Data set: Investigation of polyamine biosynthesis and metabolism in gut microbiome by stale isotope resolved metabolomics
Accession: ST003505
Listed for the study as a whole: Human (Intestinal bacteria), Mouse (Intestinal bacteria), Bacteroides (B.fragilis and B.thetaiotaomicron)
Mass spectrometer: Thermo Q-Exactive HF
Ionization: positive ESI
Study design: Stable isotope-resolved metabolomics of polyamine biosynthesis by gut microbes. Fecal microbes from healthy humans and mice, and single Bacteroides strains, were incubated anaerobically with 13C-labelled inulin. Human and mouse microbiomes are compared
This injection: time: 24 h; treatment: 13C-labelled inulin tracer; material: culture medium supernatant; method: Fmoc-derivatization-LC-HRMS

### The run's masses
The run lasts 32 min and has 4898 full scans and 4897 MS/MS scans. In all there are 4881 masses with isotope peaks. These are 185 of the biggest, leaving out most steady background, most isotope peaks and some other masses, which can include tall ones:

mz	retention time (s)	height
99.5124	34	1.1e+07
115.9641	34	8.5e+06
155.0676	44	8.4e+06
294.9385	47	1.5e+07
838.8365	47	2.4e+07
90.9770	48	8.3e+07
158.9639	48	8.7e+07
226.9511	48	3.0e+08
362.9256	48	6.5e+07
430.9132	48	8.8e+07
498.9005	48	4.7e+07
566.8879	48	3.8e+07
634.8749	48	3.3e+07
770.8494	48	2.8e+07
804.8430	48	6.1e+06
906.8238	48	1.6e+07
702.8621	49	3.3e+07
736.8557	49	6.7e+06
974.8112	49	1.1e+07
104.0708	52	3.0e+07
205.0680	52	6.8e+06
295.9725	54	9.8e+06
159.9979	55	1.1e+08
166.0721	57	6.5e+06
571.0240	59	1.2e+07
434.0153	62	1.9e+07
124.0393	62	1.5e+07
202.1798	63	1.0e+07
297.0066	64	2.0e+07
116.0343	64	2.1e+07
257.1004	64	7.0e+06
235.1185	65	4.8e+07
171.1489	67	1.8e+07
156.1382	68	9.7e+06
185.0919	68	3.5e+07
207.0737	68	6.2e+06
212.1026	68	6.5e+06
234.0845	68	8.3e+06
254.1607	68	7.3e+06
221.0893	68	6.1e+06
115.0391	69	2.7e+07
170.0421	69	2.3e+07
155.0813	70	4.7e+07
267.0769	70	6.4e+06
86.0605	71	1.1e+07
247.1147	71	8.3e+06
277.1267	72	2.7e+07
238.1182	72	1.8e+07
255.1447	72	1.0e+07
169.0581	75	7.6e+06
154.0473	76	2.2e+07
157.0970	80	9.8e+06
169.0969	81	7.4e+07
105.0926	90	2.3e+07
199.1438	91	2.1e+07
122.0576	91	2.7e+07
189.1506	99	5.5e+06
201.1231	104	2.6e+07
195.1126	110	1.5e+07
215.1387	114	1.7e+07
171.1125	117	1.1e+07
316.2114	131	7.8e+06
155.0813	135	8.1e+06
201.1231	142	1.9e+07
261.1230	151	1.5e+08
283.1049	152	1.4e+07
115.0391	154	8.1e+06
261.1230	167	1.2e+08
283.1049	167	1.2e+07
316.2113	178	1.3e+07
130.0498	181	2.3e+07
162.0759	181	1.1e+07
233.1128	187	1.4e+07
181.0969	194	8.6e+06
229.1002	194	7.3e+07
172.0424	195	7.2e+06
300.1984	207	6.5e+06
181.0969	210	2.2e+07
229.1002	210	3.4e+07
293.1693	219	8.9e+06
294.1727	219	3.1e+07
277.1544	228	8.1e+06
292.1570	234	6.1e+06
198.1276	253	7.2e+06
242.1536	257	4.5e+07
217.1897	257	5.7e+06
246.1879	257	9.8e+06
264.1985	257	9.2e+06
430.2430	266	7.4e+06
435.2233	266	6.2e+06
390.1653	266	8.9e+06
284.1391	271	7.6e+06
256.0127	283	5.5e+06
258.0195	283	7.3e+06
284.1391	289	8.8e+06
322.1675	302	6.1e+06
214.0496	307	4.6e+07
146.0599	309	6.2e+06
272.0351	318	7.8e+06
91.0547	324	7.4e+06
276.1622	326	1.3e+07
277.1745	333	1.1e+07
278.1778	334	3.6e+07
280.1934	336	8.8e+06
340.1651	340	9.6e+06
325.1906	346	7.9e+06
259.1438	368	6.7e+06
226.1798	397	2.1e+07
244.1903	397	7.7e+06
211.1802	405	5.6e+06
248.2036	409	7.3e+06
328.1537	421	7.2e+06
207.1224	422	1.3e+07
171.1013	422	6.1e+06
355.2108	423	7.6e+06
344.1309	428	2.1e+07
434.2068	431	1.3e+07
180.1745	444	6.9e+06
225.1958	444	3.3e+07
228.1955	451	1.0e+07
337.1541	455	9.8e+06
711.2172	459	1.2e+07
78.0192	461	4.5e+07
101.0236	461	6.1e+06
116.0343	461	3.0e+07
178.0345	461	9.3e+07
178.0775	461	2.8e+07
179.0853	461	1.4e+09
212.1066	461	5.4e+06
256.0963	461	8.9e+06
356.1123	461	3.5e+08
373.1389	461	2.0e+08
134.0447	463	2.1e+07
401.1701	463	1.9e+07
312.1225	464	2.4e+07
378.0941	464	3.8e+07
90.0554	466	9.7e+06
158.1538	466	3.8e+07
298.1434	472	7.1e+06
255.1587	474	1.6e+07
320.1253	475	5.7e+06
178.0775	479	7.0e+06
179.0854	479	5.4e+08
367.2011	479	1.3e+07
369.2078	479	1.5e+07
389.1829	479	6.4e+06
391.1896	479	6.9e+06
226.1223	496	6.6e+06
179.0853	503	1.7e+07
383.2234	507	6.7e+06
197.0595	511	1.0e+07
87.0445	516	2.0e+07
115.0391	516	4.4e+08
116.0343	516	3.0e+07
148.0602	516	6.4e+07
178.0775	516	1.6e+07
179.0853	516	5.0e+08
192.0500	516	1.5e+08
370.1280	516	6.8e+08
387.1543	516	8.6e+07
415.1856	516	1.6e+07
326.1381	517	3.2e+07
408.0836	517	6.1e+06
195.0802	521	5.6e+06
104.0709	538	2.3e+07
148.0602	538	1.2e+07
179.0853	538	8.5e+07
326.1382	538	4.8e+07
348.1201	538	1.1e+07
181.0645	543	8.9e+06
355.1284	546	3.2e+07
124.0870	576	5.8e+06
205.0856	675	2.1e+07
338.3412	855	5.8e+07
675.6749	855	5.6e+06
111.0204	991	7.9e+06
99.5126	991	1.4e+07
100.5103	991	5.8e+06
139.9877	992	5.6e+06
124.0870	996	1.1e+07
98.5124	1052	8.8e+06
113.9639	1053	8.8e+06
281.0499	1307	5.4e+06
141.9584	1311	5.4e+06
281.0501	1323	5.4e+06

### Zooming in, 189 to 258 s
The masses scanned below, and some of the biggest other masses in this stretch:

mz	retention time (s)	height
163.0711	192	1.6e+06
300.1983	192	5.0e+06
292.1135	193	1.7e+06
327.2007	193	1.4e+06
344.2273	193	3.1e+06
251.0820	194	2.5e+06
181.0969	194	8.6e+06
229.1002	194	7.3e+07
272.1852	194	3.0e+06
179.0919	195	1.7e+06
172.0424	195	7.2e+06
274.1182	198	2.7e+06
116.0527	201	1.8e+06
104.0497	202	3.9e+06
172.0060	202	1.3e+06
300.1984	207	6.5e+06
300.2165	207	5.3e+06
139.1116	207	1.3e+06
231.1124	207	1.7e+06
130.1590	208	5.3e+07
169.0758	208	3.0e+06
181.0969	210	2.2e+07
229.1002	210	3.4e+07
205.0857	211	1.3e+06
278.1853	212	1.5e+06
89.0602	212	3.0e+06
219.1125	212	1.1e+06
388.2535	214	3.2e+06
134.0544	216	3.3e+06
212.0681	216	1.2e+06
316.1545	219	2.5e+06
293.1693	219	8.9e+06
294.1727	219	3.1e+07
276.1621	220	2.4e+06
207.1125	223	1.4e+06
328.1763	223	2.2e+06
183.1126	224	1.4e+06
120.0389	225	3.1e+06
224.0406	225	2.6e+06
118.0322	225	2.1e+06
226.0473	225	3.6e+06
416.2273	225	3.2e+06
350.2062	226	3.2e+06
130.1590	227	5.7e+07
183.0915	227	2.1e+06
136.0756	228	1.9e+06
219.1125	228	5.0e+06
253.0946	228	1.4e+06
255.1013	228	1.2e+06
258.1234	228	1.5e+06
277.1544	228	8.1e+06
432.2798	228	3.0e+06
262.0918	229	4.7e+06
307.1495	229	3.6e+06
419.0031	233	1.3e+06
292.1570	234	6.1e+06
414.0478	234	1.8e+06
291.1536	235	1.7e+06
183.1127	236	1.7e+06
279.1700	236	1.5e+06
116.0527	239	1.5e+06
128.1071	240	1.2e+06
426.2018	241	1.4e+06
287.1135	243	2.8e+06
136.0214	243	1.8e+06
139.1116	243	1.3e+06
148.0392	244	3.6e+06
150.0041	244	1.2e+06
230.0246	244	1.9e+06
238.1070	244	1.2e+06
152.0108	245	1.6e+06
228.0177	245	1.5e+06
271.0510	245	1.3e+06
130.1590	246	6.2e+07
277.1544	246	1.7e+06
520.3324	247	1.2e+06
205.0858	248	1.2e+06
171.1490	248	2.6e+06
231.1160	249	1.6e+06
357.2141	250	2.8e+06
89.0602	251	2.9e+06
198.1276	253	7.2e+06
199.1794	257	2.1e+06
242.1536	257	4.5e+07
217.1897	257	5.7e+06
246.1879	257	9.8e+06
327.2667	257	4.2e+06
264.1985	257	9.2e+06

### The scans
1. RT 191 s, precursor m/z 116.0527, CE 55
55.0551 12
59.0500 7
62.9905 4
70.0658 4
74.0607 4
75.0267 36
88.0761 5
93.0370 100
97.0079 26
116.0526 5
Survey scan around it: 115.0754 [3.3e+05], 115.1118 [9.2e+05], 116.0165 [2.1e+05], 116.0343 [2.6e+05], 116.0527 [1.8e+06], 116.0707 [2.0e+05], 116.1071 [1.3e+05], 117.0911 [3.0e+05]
Best ion formula, uncertain: C5H10NS+. Much of the strong signal is not assigned to this ion.

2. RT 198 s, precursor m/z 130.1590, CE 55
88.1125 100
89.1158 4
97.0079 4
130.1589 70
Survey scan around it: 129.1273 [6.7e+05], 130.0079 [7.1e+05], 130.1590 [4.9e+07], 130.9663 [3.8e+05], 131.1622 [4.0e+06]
The ion is C8H20N+. Estimated probability 1.00. Class: Organonitrogen compounds.
Peak assignments:
- 88.1125: C5H14N+ loss of C3H6
- 130.1589: precursor

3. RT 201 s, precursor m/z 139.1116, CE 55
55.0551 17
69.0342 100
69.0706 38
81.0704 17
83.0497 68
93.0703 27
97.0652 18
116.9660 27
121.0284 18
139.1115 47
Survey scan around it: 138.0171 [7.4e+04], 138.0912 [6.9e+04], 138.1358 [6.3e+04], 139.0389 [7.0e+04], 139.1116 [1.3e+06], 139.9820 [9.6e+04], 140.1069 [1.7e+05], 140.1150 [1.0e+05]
Likely formula C9H14O ([M+H]+, ion C9H15O+). Estimated probability 0.95.
Chance of each structure for C9H14O [M+H]+:
- 3,6-dimethylhept-5-en-1-yn-3-ol, C#CC(C)(O)CC=C(C)C, p=5%
- Isophorone, CC1=CC(=O)CC(C)(C)C1, p=5%
- none of these, p=90%
Peak assignments:
- 55.0551: C4H7+ loss of C5H8O
- 69.0342: C4H5O+ loss of C5H10
- 69.0706: C5H9+ loss of C4H6O
- 81.0704: C6H9+ loss of C3H6O
- 83.0497: C5H7O+ loss of C4H8
- 93.0703: C7H9+ loss of C2H6O
- 97.0652: C6H9O+ loss of C3H6
- 139.1115: precursor

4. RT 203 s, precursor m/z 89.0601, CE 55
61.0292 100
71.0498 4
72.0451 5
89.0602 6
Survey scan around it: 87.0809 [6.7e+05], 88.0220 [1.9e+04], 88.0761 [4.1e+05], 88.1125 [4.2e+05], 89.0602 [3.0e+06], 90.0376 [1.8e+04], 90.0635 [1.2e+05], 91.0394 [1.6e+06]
Likely formula C4H8O2 ([M+H]+, ion C4H9O2+). Estimated probability 0.76.
Chance of each structure for C4H8O2 [M+H]+:
- Ethyl acetate, CCOC(C)=O, p=41%
- 2-methoxy-3-methyloxirane, COC1OC1C, p=5%
- 2-methyloxetan-2-ol, CC1(O)CCO1, p=4%
- none of these, p=50%
Peak assignments:
- 61.0292: C2H5O2+ loss of C2H4
- 89.0602: precursor

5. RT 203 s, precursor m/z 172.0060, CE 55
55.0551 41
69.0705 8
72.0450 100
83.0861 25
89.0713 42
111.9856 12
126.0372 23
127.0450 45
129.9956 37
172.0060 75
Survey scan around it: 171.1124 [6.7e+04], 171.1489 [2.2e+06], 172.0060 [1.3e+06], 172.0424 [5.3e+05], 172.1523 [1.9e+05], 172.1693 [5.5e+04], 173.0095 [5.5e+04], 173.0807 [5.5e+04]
Neutral losses: C2H2O to 129.9956, C2H4O2 to 111.9856. No confident formula. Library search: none.

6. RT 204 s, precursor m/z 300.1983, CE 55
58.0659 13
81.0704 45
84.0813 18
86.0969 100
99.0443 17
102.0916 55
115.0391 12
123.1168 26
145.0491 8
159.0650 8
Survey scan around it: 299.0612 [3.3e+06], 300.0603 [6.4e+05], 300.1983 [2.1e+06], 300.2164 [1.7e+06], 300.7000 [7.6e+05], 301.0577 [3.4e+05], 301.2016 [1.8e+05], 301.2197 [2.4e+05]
Likely multiply charged ion. Another ion of the same compound would help confirm this. Estimated probability 0.90. The spectrum may be mixed.

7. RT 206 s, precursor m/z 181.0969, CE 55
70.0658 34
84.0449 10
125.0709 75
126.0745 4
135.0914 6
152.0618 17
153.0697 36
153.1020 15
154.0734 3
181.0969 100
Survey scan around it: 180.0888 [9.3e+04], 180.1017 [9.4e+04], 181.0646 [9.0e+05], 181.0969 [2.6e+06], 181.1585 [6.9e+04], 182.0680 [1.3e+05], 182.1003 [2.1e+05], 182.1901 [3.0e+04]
The ion is C9H13N2O2+. Possibly formed in the source. Estimated probability 0.98.
Peak assignments:
- 70.0658: C4H8N+ loss of C5H5NO2
- 84.0449: C4H6NO+ loss of C5H7NO
- 125.0709: C6H9N2O+ loss of C3H4O
- 135.0914: C8H11N2+ loss of CH2O2
- 153.1020: C8H13N2O+ loss of CO
- 181.0969: precursor

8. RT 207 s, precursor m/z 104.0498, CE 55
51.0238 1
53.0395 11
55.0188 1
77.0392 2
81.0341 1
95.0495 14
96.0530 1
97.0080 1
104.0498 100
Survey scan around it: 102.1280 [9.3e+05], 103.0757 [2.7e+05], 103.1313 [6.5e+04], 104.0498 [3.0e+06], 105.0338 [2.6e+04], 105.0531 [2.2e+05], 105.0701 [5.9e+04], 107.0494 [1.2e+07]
The ion is C7H6N+.

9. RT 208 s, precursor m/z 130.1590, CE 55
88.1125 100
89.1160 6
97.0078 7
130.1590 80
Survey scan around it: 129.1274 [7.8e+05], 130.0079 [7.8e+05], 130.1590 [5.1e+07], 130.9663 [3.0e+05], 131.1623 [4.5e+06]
The ion is C8H20N+. Estimated probability 1.00.
Peak assignments:
- 88.1125: C5H14N+ loss of C3H6
- 130.1590: precursor

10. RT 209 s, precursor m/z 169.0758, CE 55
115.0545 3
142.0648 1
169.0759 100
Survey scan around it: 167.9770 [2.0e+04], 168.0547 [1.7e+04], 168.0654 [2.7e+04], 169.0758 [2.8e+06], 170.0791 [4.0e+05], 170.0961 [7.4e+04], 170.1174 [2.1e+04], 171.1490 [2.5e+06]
[M+H]+ of C11H8N2; best candidate, uncertain: Norharman, c1ccc2c(c1)[nH]c1cnccc12. Estimated probability 0.54. Class: Indoles and derivatives.
Chance of each structure for C11H8N2 [M+H]+:
- Norharman, c1ccc2c(c1)[nH]c1cnccc12, p=54%
- 5-Carboline, c1ccc2c(c1)[nH]c1ccncc12, p=4%
- none of these, p=42%
Peak assignments:
- 115.0545: C9H7+ loss of C2H2N2
- 142.0648: C10H8N+ loss of HCN
- 169.0759: precursor

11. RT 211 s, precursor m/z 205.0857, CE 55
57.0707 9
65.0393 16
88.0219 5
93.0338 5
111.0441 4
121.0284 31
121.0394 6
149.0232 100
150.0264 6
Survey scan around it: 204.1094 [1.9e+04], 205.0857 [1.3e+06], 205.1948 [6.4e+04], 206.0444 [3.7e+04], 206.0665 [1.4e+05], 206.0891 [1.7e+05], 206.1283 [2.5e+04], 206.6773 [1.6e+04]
Likely Monobutyl phthalate, CCCCOC(=O)c1ccccc1C(=O)O or a close isomer (C12H14O4, [M+H-H2O]+). Estimated probability 0.87. Class: Benzene and substituted derivatives.
Chance of each structure for C12H14O4 [M+H-H2O]+:
- Monobutyl phthalate, CCCCOC(=O)c1ccccc1C(=O)O, p=35%
- none of these, p=65%
Peak assignments:
- 57.0707: C4H9+ loss of C8H4O3
- 65.0393: C5H5+ loss of C7H8O3
- 93.0338: C6H5O+ loss of C6H8O2
- 111.0441: C6H7O2+ loss of C6H6O
- 121.0284: C7H5O2+ loss of C5H8O
- 149.0232: C8H5O3+ loss of C4H8

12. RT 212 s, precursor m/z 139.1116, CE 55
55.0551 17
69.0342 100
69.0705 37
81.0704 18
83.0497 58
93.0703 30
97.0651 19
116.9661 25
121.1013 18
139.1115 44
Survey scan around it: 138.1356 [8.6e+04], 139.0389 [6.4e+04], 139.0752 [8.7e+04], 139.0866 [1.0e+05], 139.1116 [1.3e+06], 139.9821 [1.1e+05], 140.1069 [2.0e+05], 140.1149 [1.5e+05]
Likely formula C9H14O ([M+H]+, ion C9H15O+). Estimated probability 0.95.
Chance of each structure for C9H14O [M+H]+:
- 3,6-dimethylhept-5-en-1-yn-3-ol, C#CC(C)(O)CC=C(C)C, p=5%
- Isophorone, CC1=CC(=O)CC(C)(C)C1, p=5%
- none of these, p=90%
Peak assignments:
- 55.0551: C4H7+ loss of C5H8O
- 69.0342: C4H5O+ loss of C5H10
- 69.0705: C5H9+ loss of C4H6O
- 81.0704: C6H9+ loss of C3H6O
- 83.0497: C5H7O+ loss of C4H8
- 93.0703: C7H9+ loss of C2H6O
- 97.0651: C6H9O+ loss of C3H6
- 121.1013: C9H13+ loss of H2O
- 139.1115: precursor

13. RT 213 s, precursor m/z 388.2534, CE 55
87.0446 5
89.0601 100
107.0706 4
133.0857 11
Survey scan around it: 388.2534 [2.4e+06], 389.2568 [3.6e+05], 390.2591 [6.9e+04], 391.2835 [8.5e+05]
Likely Octaethylene glycol, OCCOCCOCCOCCOCCOCCOCCOCCO (C16H34O9, [M+NH4]+). Estimated probability 0.90. Class: Organooxygen compounds.
Chance of each structure for C16H34O9 [M+NH4]+:
- Octaethylene glycol, OCCOCCOCCOCCOCCOCCOCCOCCO, p=90%
- none of these, p=10%
Peak assignments:
- 87.0446: C4H7O2+
- 89.0601: C4H9O2+
- 133.0857: C6H13O3+

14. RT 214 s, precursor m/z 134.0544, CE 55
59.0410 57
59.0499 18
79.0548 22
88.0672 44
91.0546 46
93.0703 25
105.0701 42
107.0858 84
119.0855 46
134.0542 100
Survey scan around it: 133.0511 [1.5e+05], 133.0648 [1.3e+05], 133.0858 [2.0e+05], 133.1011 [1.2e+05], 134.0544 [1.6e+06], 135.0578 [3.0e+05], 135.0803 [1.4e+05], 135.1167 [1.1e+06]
No confident formula. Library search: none.

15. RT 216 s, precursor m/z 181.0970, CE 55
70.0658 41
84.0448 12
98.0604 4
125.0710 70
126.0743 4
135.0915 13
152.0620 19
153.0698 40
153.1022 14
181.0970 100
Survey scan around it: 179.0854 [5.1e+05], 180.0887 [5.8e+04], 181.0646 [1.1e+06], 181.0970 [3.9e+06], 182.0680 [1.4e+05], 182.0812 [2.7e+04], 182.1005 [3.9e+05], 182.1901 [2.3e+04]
The ion is C9H13N2O2+. Estimated probability 0.98.
Peak assignments:
- 70.0658: C4H8N+ loss of C5H5NO2
- 84.0448: C4H6NO+ loss of C5H7NO
- 98.0604: C5H8NO+ loss of C4H5NO
- 125.0710: C6H9N2O+ loss of C3H4O
- 135.0915: C8H11N2+ loss of CH2O2
- 153.1022: C8H13N2O+ loss of CO
- 181.0970: precursor

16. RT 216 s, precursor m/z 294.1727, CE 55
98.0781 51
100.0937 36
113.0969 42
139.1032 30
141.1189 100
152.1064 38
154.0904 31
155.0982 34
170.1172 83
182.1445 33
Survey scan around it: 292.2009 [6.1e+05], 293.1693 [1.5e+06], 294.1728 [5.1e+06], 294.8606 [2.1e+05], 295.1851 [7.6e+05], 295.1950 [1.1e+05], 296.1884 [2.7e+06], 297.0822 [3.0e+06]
No confident formula. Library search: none.

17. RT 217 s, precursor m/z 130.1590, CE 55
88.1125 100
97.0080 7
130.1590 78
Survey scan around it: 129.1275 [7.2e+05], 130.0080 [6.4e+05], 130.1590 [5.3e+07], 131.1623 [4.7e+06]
The ion is C8H20N+. Estimated probability 1.00. Class: Organonitrogen compounds.
Peak assignments:
- 88.1125: C5H14N+ loss of C3H6
- 130.1590: precursor

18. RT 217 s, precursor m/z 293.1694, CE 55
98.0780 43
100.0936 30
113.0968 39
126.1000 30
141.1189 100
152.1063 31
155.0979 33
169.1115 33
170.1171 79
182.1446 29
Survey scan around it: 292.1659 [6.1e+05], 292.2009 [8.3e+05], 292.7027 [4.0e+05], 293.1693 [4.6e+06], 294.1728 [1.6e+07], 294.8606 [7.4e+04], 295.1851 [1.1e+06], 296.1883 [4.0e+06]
No confident formula. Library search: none.

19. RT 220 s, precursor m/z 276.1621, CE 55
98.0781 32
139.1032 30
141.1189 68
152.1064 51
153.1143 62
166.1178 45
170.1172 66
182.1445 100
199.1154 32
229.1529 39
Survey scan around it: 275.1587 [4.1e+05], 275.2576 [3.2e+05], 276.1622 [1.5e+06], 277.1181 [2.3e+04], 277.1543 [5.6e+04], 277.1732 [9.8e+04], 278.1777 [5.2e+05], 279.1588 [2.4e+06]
No confident formula. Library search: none.

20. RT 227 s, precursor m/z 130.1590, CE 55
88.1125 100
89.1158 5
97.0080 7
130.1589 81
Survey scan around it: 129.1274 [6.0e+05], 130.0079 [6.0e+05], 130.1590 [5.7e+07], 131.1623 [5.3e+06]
The ion is C8H20N+. Estimated probability 1.00. Class: Organonitrogen compounds.
Peak assignments:
- 88.1125: C5H14N+ loss of C3H6
- 130.1589: precursor

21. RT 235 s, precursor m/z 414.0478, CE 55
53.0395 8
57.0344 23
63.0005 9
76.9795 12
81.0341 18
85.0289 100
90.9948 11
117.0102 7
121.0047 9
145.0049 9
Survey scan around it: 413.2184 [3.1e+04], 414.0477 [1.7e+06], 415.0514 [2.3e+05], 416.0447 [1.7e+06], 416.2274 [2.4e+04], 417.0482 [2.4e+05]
Likely formula C12H19Cl3O8 ([M+NH4]+, ion C12H23Cl3NO8+). Estimated probability 0.98. Class: Organooxygen compounds.
Chance of each structure for C12H19Cl3O8 [M+NH4]+:
- OCC1OC(CCl)(OC2OC(CCl)C(Cl)C(O)C2O)C(O)C1O, p=7%
- Sucralose, OCC1OC(OC2(CCl)OC(CCl)C(O)C2O)C(O)C(O)C1Cl, p=5%
- OC1C(CCl)OC(OC2(CCl)OC(CCl)C(O)C2O)C(O)C1O, p=4%
- none of these, p=84%
Peak assignments:
- 53.0395: C4H5+
- 57.0344: C3H5O+
- 63.0005: C2H4Cl+
- 76.9795: C2H2ClO+
- 81.0341: C5H5O+
- 85.0289: C4H5O2+
- 90.9948: C3H4ClO+
- 117.0102: C5H6ClO+
- 121.0047: C4H6ClO2+
- 145.0049: C6H6ClO2+

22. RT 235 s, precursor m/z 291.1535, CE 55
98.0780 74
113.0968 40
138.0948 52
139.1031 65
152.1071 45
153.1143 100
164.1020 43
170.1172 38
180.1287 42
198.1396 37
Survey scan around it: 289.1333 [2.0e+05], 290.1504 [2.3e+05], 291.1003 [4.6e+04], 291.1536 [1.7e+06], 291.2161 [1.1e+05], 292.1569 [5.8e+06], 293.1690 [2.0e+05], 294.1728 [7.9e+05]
Fragments with one fitting formula: 152.1071 C9H14NO+. No confident formula. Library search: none.

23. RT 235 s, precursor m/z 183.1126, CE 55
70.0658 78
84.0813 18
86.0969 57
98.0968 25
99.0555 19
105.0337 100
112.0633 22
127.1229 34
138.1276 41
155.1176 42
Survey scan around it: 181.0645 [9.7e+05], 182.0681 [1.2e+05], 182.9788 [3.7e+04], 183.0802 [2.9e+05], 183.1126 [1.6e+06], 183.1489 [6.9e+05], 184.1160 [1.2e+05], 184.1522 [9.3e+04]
Likely formula C9H14N2O2 ([M+H]+, ion C9H15N2O2+). Estimated probability 0.83.
Peak assignments:
- 70.0658: C4H8N+ loss of C5H7NO2
- 84.0813: C5H10N+ loss of C4H5NO2
- 86.0969: C5H12N+ loss of C4H3NO2
- 98.0968: C6H12N+ loss of C3H3NO2
- 99.0555: C4H7N2O+ loss of C5H8O
- 105.0337: C7H5O+
- 127.1229: C7H15N2+ loss of C2O2
- 155.1176: C8H15N2O+ loss of CO

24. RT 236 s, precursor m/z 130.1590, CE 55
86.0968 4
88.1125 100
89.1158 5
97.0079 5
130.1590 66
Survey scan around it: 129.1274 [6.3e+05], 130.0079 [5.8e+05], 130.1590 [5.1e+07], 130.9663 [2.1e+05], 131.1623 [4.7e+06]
The ion is C8H20N+. Estimated probability 1.00.
Peak assignments:
- 88.1125: C5H14N+ loss of C3H6
- 130.1590: precursor

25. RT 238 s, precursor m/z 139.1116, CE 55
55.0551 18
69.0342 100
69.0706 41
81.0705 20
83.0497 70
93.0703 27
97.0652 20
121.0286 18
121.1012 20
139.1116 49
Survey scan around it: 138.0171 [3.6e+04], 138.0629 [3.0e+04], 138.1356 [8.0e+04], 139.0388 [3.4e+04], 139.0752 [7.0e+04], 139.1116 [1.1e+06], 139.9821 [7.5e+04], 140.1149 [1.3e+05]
Likely formula C9H14O ([M+H]+, ion C9H15O+). Estimated probability 0.95.
Chance of each structure for C9H14O [M+H]+:
- 3,6-dimethylhept-5-en-1-yn-3-ol, C#CC(C)(O)CC=C(C)C, p=5%
- Isophorone, CC1=CC(=O)CC(C)(C)C1, p=5%
- none of these, p=90%
Peak assignments:
- 55.0551: C4H7+ loss of C5H8O
- 69.0342: C4H5O+ loss of C5H10
- 69.0706: C5H9+ loss of C4H6O
- 81.0705: C6H9+ loss of C3H6O
- 83.0497: C5H7O+ loss of C4H8
- 93.0703: C7H9+ loss of C2H6O
- 97.0652: C6H9O+ loss of C3H6
- 121.1012: C9H13+ loss of H2O
- 139.1116: precursor

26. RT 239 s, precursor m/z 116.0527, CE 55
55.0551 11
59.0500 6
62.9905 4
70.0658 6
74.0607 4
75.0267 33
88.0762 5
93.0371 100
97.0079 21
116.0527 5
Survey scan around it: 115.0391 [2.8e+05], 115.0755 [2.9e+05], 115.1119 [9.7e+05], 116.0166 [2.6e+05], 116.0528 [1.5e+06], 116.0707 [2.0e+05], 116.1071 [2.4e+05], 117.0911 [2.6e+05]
Best ion formula, uncertain: C5H10NS+. Much of the strong signal is not assigned to this ion.

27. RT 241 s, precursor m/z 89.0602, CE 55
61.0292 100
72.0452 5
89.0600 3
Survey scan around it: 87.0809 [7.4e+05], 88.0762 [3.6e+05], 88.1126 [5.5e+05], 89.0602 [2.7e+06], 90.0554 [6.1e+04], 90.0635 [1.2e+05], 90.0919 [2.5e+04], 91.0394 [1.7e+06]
Likely formula C4H8O2 ([M+H]+, ion C4H9O2+). Estimated probability 0.76.
Chance of each structure for C4H8O2 [M+H]+:
- Ethyl acetate, CCOC(C)=O, p=41%
- 2-methoxy-3-methyloxirane, COC1OC1C, p=5%
- 2-methyloxetan-2-ol, CC1(O)CCO1, p=4%
- none of these, p=50%
Peak assignments:
- 61.0292: C2H5O2+ loss of C2H4
- 89.0600: precursor

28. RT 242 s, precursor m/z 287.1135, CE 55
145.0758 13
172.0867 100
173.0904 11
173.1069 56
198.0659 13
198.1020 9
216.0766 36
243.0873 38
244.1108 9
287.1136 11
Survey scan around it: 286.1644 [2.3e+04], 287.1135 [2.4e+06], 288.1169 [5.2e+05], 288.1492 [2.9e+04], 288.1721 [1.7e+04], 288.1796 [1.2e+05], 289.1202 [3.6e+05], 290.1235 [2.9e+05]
Likely 10-(2-hydroxyethyl)-7,8-dimethylbenzo[g]pteridine-2,4-dione, Cc1cc2nc3c(=O)[nH]c(=O)nc-3n(CCO)c2cc1C (C14H14N4O3, [M+H]+). Estimated probability 0.76.
Chance of each structure for C14H14N4O3 [M+H]+:
- 10-(2-hydroxyethyl)-7,8-dimethylbenzo[g]pteridine-2,4-dione, Cc1cc2nc3c(=O)[nH]c(=O)nc-3n(CCO)c2cc1C, p=76%
- none of these, p=24%
Peak assignments:
- 145.0758: C9H9N2+ loss of C5H6N2O3
- 172.0867: C10H10N3+ loss of C4H5NO3
- 173.1069: C11H13N2+ loss of C3H2N2O3
- 198.0659: C11H8N3O+ loss of C3H7NO2
- 198.1020: C12H12N3+ loss of C2H3NO3
- 216.0766: C11H10N3O2+ loss of C3H5NO
- 243.0873: C12H11N4O2+ loss of C2H4O
- 287.1136: precursor

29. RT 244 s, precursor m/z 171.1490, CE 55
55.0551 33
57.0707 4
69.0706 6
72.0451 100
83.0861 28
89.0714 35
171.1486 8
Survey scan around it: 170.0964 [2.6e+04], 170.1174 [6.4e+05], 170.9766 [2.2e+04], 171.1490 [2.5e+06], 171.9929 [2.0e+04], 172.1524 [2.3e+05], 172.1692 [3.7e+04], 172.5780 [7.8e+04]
Likely formula C9H18N2O ([M+H]+, ion C9H19N2O+). Estimated probability 0.92.
Chance of each structure for C9H18N2O [M+H]+:
- 3-Cyclohexyl-1,1-dimethylurea, CN(C)C(=O)NC1CCCCC1, p=25%
- none of these, p=75%
Peak assignments:
- 55.0551: C4H7+ loss of C5H12N2O
- 57.0707: C4H9+ loss of C5H10N2O
- 69.0706: C5H9+ loss of C4H10N2O
- 72.0451: C3H6NO+ loss of C6H13N
- 83.0861: C6H11+ loss of C3H8N2O
- 89.0714: C3H9N2O+ loss of C6H10
- 171.1486: precursor

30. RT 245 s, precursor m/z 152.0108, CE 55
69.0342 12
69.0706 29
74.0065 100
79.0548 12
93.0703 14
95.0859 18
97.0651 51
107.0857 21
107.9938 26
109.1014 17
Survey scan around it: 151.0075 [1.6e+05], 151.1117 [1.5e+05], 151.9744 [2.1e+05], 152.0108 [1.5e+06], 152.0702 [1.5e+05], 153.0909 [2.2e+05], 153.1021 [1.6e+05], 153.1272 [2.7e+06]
No confident formula. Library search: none.

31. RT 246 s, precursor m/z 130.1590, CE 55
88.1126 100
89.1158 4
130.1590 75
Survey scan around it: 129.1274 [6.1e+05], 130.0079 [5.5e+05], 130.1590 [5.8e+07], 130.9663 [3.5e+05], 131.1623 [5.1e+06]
The ion is C8H20N+. Estimated probability 1.00. Class: Organonitrogen compounds.
Peak assignments:
- 88.1126: C5H14N+ loss of C3H6
- 130.1590: precursor

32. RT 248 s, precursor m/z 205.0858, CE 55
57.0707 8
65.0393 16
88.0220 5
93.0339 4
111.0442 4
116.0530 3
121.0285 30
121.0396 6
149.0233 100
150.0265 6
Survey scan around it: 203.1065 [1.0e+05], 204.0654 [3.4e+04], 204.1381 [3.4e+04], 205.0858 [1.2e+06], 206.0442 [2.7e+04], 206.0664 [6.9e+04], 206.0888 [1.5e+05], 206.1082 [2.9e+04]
Likely Monobutyl phthalate, CCCCOC(=O)c1ccccc1C(=O)O or a close isomer (C12H14O4, [M+H-H2O]+). Estimated probability 0.87. Class: Benzene and substituted derivatives.
Chance of each structure for C12H14O4 [M+H-H2O]+:
- Monobutyl phthalate, CCCCOC(=O)c1ccccc1C(=O)O, p=35%
- none of these, p=65%
Peak assignments:
- 57.0707: C4H9+ loss of C8H4O3
- 65.0393: C5H5+ loss of C7H8O3
- 93.0339: C6H5O+ loss of C6H8O2
- 121.0285: C7H5O2+ loss of C5H8O
- 149.0233: C8H5O3+ loss of C4H8

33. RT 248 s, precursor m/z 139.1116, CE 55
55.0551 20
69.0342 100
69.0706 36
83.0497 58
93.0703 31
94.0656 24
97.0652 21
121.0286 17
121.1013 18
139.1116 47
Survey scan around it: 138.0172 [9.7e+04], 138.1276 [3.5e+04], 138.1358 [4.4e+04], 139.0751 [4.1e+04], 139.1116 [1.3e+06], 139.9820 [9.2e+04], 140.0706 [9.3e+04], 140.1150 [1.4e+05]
Likely formula C9H14O ([M+H]+, ion C9H15O+). Estimated probability 0.95.
Chance of each structure for C9H14O [M+H]+:
- 3,6-dimethylhept-5-en-1-yn-3-ol, C#CC(C)(O)CC=C(C)C, p=5%
- Isophorone, CC1=CC(=O)CC(C)(C)C1, p=5%
- none of these, p=90%
Peak assignments:
- 55.0551: C4H7+ loss of C5H8O
- 69.0342: C4H5O+ loss of C5H10
- 69.0706: C5H9+ loss of C4H6O
- 83.0497: C5H7O+ loss of C4H8
- 93.0703: C7H9+ loss of C2H6O
- 97.0652: C6H9O+ loss of C3H6
- 121.1013: C9H13+ loss of H2O
- 139.1116: precursor

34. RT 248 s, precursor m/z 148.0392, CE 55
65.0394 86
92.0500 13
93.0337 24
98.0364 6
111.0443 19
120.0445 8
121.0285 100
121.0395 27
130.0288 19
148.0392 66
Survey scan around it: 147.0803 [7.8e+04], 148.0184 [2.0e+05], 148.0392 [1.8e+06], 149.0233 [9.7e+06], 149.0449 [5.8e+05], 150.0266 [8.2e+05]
Neutral losses: H2O to 130.0288, HCN to 121.0285. Fragments with one fitting formula: 93.0337 C6H5O+, 92.0500 C6H6N+. No confident formula. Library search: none.

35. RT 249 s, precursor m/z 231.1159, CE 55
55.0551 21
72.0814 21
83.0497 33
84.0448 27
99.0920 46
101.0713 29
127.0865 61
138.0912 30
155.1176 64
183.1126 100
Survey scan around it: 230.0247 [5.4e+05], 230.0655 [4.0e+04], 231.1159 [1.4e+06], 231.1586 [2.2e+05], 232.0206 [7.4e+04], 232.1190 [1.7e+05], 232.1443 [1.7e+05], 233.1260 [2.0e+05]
Likely formula C10H18N2O2S ([M+H]+, ion C10H19N2O2S+). Estimated probability 0.74.
Chance of each structure for C10H18N2O2S [M+H]+:
- 3-(2-methylsulfanylethyl)-6-propan-2-ylpiperazine-2,5-dione, CSCCC1NC(=O)C(C(C)C)NC1=O, p=22%
- none of these, p=78%
Peak assignments:
- 55.0551: C4H7+ loss of C6H12N2O2S
- 72.0814: C4H10N+ loss of C6H9NO2S
- 83.0497: C5H7O+ loss of C5H12N2OS
- 84.0448: C4H6NO+ loss of C6H13NOS
- 99.0920: C5H11N2+ loss of C5H8O2S
- 101.0713: C4H9N2O+ loss of C6H10OS
- 127.0865: C6H11N2O+ loss of C4H8OS
- 138.0912: C8H12NO+ loss of C2H7NOS
- 155.1176: C8H15N2O+ loss of C2H4OS
- 183.1126: C9H15N2O2+ loss of CH4S

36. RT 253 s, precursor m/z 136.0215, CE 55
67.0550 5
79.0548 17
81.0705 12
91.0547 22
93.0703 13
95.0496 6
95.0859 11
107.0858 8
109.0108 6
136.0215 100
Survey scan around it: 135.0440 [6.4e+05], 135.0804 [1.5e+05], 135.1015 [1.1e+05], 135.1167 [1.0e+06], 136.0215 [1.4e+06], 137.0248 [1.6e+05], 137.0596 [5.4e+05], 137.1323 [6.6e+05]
Best ion formula, uncertain: C7H6NS+.

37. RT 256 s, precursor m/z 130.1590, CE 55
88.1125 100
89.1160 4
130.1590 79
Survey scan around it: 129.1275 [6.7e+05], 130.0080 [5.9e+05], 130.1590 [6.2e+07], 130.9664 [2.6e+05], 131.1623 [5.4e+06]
The ion is C8H20N+. Estimated probability 1.00.
Peak assignments:
- 88.1125: C5H14N+ loss of C3H6
- 130.1590: precursor

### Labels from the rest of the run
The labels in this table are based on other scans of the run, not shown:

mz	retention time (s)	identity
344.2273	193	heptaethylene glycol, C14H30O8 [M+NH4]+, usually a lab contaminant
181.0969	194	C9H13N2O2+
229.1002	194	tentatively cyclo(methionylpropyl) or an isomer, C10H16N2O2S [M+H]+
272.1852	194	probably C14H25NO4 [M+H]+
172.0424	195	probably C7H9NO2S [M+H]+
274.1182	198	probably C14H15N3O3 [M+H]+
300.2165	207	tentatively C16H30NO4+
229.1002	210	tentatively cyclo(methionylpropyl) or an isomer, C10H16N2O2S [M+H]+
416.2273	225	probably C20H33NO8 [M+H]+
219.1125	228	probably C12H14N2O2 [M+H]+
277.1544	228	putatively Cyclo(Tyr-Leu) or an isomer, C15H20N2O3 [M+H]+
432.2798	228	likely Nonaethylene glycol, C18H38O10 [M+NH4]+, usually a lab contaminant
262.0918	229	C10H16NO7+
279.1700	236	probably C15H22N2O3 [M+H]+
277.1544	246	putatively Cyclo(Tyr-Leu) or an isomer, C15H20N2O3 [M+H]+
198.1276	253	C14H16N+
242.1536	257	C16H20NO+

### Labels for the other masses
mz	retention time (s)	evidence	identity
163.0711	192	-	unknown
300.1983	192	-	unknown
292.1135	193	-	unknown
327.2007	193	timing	probably [M+H]+ of the molecule that gives 344.2273 (heptaethylene glycol), usually a lab contaminant
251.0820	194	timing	probably [M+Na]+ of the molecule that gives 229.1002 (tentatively cyclo(methionylpropyl) or an isomer)
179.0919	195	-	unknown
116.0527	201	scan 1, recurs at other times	tentatively C5H10NS+ (the spectrum may be mixed) (perhaps background, or a peak's tail)
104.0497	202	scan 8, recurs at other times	probably C7H6N+ (perhaps background, or a peak's tail)
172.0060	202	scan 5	unknown
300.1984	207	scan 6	probably a multiply charged ion
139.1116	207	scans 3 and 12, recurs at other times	probably C9H14O [M+H]+ (perhaps background, or a peak's tail)
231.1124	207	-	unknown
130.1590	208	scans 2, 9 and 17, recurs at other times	C8H20N+ (perhaps background, or a peak's tail)
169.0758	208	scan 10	tentatively Norharman, C11H8N2 [M+H]+
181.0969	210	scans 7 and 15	C9H13N2O2+
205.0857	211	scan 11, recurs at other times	likely Monobutyl phthalate or an isomer, C12H14O4 [M+H-H2O]+, usually a lab contaminant (perhaps background, or a peak's tail)
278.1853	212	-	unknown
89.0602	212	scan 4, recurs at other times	probably C4H8O2 [M+H]+ (perhaps background, or a peak's tail)
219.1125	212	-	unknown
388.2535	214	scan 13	likely Octaethylene glycol, C16H34O9 [M+NH4]+, usually a lab contaminant
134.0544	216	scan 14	unknown
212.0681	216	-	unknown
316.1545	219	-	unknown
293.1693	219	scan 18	unknown
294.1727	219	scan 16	unknown
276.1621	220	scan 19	unknown
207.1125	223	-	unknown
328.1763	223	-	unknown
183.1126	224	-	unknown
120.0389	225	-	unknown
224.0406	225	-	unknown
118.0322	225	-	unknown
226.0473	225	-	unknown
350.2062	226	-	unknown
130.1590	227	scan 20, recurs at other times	C8H20N+ (perhaps background, or a peak's tail)
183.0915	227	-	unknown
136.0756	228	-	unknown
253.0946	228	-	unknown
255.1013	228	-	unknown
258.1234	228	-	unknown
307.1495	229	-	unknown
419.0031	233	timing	probably [M+Na]+ of the molecule that gives 414.0478 (C12H19Cl3O8)
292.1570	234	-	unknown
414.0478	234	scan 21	probably C12H19Cl3O8 [M+NH4]+
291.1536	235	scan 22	unknown
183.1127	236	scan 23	probably C9H14N2O2 [M+H]+
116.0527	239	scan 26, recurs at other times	tentatively C5H10NS+ (the spectrum may be mixed) (perhaps background, or a peak's tail)
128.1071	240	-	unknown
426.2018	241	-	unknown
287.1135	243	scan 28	likely 10-(2-hydroxyethyl)-7,8-dimethylbenzo[g]pteridine-2,4-dione, C14H14N4O3 [M+H]+
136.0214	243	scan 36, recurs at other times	tentatively C7H6NS+ (perhaps background, or a peak's tail)
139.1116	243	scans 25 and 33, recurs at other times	probably C9H14O [M+H]+ (perhaps background, or a peak's tail)
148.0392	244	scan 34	unknown
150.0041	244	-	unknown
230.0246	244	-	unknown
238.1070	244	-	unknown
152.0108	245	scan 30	unknown
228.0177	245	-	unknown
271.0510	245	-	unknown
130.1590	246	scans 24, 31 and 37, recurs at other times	C8H20N+ (perhaps background, or a peak's tail)
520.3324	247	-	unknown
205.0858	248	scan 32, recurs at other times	likely Monobutyl phthalate or an isomer, C12H14O4 [M+H-H2O]+, usually a lab contaminant (perhaps background, or a peak's tail)
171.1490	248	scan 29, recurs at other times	probably C9H18N2O [M+H]+ (perhaps background, or a peak's tail)
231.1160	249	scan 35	probably C10H18N2O2S [M+H]+
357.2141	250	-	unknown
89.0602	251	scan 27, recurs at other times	probably C4H8O2 [M+H]+ (perhaps background, or a peak's tail)
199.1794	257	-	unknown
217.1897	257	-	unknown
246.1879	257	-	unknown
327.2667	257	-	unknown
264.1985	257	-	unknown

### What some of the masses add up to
- At 193 s, 2 masses probably come from one molecule, heptaethylene glycol (C14H30O8), usually a lab contaminant: 344.2273 [M+NH4]+ and 327.2007 [M+H]+.
- At 194 s, 2 masses probably come from one molecule, tentatively cyclo(methionylpropyl) or an isomer (C10H16N2O2S): 229.1002 [M+H]+ and 251.0820 [M+Na]+.
- At 234 s, 2 masses probably come from one molecule, C12H19Cl3O8: 414.0478 [M+NH4]+ and 419.0031 [M+Na]+.